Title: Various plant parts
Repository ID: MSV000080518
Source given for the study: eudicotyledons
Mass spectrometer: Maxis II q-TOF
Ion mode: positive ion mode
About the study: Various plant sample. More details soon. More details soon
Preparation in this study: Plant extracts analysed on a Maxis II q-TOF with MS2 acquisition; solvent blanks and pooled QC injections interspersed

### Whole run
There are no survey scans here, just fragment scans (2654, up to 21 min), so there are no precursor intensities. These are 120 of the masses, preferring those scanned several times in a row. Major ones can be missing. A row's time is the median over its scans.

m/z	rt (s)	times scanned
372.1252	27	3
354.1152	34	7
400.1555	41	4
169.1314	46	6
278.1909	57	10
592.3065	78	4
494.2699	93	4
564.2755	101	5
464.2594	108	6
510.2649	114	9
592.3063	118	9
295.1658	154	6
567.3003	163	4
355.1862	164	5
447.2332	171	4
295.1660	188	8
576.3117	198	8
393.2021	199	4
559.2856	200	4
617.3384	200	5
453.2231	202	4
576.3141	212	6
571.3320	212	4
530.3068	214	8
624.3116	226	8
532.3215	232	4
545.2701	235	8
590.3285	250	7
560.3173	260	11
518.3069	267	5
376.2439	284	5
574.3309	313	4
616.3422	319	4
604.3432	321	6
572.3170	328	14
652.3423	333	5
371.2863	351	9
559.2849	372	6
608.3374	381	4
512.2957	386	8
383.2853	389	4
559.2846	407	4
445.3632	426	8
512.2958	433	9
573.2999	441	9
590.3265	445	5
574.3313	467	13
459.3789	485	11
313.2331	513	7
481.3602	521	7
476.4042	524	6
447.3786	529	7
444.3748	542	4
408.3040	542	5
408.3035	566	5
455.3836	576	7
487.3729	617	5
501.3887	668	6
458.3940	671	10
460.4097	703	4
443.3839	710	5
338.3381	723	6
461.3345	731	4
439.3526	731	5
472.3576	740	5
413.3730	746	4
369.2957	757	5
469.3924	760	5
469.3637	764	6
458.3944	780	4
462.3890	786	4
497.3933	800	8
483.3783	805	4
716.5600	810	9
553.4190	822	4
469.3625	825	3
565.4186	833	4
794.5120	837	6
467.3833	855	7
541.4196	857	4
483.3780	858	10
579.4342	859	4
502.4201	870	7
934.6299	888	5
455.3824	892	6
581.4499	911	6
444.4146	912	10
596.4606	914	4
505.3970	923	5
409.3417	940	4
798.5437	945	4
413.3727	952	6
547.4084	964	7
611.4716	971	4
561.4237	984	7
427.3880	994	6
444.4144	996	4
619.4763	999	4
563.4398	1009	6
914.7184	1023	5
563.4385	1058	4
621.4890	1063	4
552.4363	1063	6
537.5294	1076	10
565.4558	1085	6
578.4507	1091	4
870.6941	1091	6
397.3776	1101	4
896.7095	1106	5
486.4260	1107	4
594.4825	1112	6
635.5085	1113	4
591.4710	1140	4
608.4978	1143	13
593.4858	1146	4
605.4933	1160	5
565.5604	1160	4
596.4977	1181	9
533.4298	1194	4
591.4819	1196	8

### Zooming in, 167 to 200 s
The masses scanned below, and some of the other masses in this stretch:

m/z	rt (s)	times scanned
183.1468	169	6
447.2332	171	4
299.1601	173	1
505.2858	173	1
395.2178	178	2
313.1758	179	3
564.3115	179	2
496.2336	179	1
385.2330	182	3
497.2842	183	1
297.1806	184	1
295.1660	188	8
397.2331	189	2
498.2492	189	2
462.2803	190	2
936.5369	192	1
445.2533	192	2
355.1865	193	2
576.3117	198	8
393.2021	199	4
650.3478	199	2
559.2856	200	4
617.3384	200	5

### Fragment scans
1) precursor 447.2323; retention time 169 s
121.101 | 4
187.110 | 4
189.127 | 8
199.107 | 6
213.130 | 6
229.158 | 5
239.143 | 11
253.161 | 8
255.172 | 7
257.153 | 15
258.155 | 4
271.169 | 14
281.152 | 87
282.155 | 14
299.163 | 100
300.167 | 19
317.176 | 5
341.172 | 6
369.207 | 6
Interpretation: Candidate ion formulas, none certain: C20H35N2O9+, score 0.10; C24H35N2O4S+, score 0.10. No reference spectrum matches.

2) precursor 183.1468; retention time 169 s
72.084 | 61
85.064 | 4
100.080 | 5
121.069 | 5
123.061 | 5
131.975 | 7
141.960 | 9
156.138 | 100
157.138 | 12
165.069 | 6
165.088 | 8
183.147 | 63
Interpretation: C10H19N2O+; most likely C10H18N2O as [M+H]+. No structure assigned. This scan alone may not settle the call. (p = 0.75).
Peak formulas, by exact mass:
- 183.147 = precursor
- 156.138 = C9H18NO+
- 85.064 = C5H9O+

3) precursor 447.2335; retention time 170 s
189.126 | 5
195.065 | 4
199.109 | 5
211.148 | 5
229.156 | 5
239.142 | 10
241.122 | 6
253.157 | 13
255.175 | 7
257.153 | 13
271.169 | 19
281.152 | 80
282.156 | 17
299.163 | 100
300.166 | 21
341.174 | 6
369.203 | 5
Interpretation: Candidate ion formulas, none certain: C20H35N2O9+, score 0.14. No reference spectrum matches.

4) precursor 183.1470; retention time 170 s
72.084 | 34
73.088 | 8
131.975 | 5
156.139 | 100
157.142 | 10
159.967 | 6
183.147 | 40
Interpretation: C10H19N2O+; most likely C10H18N2O as [M+H]+. No structure assigned. This scan alone may not settle the call. (p = 0.86).
Ranked candidates:
- N-(1-cyano-2-methylpropyl)-3-methylbutanamide, CC(C)CC(=O)NC(C#N)C(C)C as [M+H]+, p=0.07
- Valrocemide, CCCC(CCC)C(=O)NCC(N)=O as [M+H-H2O]+, p=0.03
- N-(1-cyano-2-methylpropyl)-2,2-dimethylpropanamide, CC(C)C(C#N)NC(=O)C(C)(C)C as [M+H]+, p=0.03
- other, p=0.87
Peak formulas, by exact mass:
- 183.147 = precursor
- 156.139 = C9H18NO+

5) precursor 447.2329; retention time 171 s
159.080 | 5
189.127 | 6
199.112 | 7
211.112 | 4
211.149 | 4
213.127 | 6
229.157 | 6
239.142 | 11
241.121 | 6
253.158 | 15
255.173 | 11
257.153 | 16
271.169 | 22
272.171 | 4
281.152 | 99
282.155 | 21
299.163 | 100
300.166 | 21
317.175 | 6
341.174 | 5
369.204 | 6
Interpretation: Candidate ion formulas, none certain: C20H35N2O9+, score 0.10. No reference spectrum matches.

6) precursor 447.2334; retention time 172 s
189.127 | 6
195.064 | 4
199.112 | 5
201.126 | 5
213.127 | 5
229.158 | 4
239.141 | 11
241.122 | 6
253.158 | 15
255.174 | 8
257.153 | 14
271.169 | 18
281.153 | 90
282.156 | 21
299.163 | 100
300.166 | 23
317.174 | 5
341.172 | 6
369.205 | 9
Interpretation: Candidate ion formulas, none certain: C20H35N2O9+, score 0.34. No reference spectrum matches.

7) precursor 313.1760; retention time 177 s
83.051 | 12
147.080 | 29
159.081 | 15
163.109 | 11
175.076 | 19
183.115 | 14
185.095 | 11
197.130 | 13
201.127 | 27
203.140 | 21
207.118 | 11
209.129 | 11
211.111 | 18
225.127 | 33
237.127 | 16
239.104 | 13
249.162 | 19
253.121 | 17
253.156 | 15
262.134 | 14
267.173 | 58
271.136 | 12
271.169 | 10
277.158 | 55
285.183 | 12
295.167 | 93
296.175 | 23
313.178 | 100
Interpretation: Ion formula probably C20H25O3+. This ion alone may not settle the call. (p = 0.73).
Peak formulas, by exact mass:
- 313.178 = precursor
- 295.167 = C20H23O2+
- 285.183 = C19H25O2+
- 277.158 = C20H21O+
- 271.169 = C18H23O2+
- 271.136 = C17H19O3+
- 267.173 = C19H23O+
- 253.156 = C18H21O+
- 253.121 = C17H17O2+
- 249.162 = C19H21+
- 239.104 = C16H15O2+
- 237.127 = C17H17O+
- 225.127 = C16H17O+
- 211.111 = C15H15O+
- 207.118 = C16H15+
- 203.140 = C14H19O+
- 201.127 = C14H17O+
- 197.130 = C15H17+
- 185.095 = C13H13O+
- 183.115 = C14H15+
- 175.076 = C11H11O2+
- 159.081 = C11H11O+
- 147.080 = C10H11O+

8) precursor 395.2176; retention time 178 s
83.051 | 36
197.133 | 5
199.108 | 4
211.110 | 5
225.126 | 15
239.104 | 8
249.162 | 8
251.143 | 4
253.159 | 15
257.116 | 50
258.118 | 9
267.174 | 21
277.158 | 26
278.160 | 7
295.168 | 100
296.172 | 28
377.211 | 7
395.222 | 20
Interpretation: Low-mass fragments fit 83.051 C5H7O+. No formula scored well. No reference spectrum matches.

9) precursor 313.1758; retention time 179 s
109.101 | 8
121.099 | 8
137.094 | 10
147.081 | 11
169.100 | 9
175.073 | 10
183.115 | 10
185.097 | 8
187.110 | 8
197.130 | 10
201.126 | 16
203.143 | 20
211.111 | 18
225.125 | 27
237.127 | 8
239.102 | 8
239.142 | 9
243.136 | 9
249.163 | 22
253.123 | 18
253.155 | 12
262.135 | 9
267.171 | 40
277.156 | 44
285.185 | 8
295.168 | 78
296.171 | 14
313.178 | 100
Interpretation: Ion formula probably C20H25O3+. This scan alone may not settle the call. (p = 0.54).
Peak formulas, by exact mass:
- 313.178 = precursor
- 295.168 = C20H23O2+
- 285.185 = C19H25O2+
- 277.156 = C20H21O+
- 267.171 = C19H23O+
- 253.123 = C17H17O2+
- 249.163 = C19H21+
- 243.136 = C16H19O2+
- 239.142 = C17H19O+
- 237.127 = C17H17O+
- 225.125 = C16H17O+
- 211.111 = C15H15O+
- 203.143 = C14H19O+
- 201.126 = C14H17O+
- 197.130 = C15H17+
- 187.110 = C13H15O+
- 185.097 = C13H13O+
- 183.115 = C14H15+
- 175.073 = C11H11O2+
- 169.100 = C13H13+
- 147.081 = C10H11O+
- 137.094 = C9H13O+
- 109.101 = C8H13+

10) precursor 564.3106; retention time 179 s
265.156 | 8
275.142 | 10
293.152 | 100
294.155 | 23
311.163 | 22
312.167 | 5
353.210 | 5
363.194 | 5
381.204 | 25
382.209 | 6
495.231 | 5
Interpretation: Candidate ion formulas, none certain: C30H47NO7P+, score 0.16. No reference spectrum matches.

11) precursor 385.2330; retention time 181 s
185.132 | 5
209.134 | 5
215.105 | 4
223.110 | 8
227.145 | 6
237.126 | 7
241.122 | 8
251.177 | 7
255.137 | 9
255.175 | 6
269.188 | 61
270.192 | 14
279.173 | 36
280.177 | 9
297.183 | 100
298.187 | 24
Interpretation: Candidate ion formulas, none certain: C19H33N2O6+, score 0.19. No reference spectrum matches.

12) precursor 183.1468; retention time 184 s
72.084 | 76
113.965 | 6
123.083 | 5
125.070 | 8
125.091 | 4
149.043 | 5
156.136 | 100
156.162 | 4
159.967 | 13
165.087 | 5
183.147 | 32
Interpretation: C10H19N2O+; most likely C10H18N2O as [M+H]+. No structure assigned. This scan alone may not settle the call. (p = 0.71).
Peak formulas, by exact mass:
- 183.147 = precursor
- 156.136 = C9H18NO+
- 125.070 = C6H9N2O+

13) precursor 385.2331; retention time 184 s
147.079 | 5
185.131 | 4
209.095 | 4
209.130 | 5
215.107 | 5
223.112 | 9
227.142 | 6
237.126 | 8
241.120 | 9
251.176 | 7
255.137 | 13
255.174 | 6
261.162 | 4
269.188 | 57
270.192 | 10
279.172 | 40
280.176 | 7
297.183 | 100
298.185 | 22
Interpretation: Candidate ion formulas, none certain: C19H33N2O6+, score 0.24. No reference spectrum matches.

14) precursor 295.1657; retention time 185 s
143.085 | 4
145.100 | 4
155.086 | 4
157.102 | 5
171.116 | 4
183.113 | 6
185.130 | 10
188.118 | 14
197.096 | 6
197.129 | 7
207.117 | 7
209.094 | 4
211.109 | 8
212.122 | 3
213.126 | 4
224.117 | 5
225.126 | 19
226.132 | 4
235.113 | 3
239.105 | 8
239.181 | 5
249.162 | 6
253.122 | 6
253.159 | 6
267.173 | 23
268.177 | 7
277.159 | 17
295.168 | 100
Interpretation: The ion is C20H23O2+. This scan alone may not settle the call. (p = 0.92).
Peak formulas, by exact mass:
- 295.168 = precursor
- 277.159 = C20H21O+
- 267.173 = C19H23O+
- 253.159 = C18H21O+
- 253.122 = C17H17O2+
- 249.162 = C19H21+
- 239.181 = C18H23+
- 239.105 = C16H15O2+
- 235.113 = C17H15O+
- 225.126 = C16H17O+
- 213.126 = C15H17O+
- 211.109 = C15H15O+
- 209.094 = C15H13O+
- 207.117 = C16H15+
- 197.096 = C14H13O+
- 185.130 = C14H17+
- 171.116 = C13H15+
- 157.102 = C12H13+
- 155.086 = C12H11+
- 145.100 = C11H13+
- 143.085 = C11H11+

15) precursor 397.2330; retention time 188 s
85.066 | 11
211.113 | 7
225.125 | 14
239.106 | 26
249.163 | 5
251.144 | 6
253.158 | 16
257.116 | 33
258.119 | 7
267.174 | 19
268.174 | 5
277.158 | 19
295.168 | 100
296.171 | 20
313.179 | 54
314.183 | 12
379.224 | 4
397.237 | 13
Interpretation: Low-mass fragments fit 85.066 C5H9O+. No formula scored well. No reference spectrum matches.

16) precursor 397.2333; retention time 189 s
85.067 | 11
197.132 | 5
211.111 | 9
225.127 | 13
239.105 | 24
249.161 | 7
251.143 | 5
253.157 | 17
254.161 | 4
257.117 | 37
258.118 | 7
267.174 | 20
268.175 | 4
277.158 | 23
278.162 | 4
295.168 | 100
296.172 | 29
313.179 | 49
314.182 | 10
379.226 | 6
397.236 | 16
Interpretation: Candidate ion formulas, none certain: C18H38O7P+, score 0.74. The first would be C18H37O7P as [M+H]+. If C18H38O7P+: fragments: 379.226 C18H36O6P+, 313.179 C13H30O6P+, 295.168 C13H28O5P+, 277.158 C13H26O4P+, 267.174 C12H28O4P+, 257.117 C9H22O6P+, 253.157 C11H26O4P+, 249.161 C12H26O3P+, 239.105 C9H20O5P+, 225.127 C9H22O4P+. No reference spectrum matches.

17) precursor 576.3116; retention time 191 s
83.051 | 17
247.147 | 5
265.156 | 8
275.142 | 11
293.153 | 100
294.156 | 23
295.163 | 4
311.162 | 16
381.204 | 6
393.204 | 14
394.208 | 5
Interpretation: Tentatively CC=C(C)C(=O)OCC1(C)C2C3C=C(COC(C)=O)CC4(O)C(=O)C(C)=CC4C3(O)C(C)CC21OC(=O)C(C)C or a related isomer (C31H42O9, [M+NH4]+). (p = 0.51). Class: Prenol lipids.
Ranked candidates for C31H42O9 [M+NH4]+:
- CC=C(C)C(=O)OCC1(C)C2C3C=C(COC(C)=O)CC4(O)C(=O)C(C)=CC4C3(O)C(C)CC21OC(=O)C(C)C, p=0.18
- CC=C(C)C(=O)OC12CC(C)C3(O)C(C=C(COC(C)=O)CC4(O)C(=O)C(C)=CC43)C1C2(C)COC(=O)C(C)C, p=0.11
- other, p=0.71
Peak formulas, by exact mass:
- 381.204 = C24H29O4+
- 311.162 = C20H23O3+
- 293.153 = C20H21O2+
- 275.142 = C20H19O+
- 265.156 = C19H21O+
- 247.147 = C19H19+
- 83.051 = C5H7O+

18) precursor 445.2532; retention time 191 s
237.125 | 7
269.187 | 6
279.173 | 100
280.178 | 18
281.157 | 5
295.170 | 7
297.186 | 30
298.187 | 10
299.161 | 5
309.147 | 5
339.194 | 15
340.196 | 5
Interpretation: Candidate ion formulas, none certain: C21H37N2O8+, score 0.12. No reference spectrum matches.

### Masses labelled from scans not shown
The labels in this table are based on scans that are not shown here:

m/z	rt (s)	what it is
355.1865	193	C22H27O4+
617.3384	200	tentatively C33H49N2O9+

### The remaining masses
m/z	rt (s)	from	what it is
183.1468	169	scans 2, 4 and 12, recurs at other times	probably C10H18N2O [M+H]+ (perhaps background, or a peak's tail)
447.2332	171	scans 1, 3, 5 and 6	unknown
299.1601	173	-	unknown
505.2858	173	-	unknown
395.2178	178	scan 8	unknown
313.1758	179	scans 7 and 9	tentatively C20H25O3+
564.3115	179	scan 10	unknown
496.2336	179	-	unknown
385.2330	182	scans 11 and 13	unknown
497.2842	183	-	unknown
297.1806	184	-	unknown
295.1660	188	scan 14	probably C20H23O2+
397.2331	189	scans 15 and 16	unknown
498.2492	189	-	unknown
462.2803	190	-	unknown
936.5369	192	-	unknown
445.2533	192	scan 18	unknown
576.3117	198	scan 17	tentatively CC=C(C)C(=O)OCC1(C)C2C3C=C(COC(C)=O)CC4(O)C(=O)C(C)=CC4C3(O)C(C)CC21OC(=O)C(C)C or an isomer, C31H42O9 [M+NH4]+
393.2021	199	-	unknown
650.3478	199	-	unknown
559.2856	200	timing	probably [M+H]+ of the molecule that gives 576.3117 (C31H42O9)

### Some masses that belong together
- At 198 s, 2 masses probably come from one molecule, tentatively CC=C(C)C(=O)OCC1(C)C2C3C=C(COC(C)=O)CC4(O)C(=O)C(C)=CC4C3(O)C(C)CC21OC(=O)C(C)C or an isomer (C31H42O9): 576.3117 [M+NH4]+ and 559.2856 [M+H]+.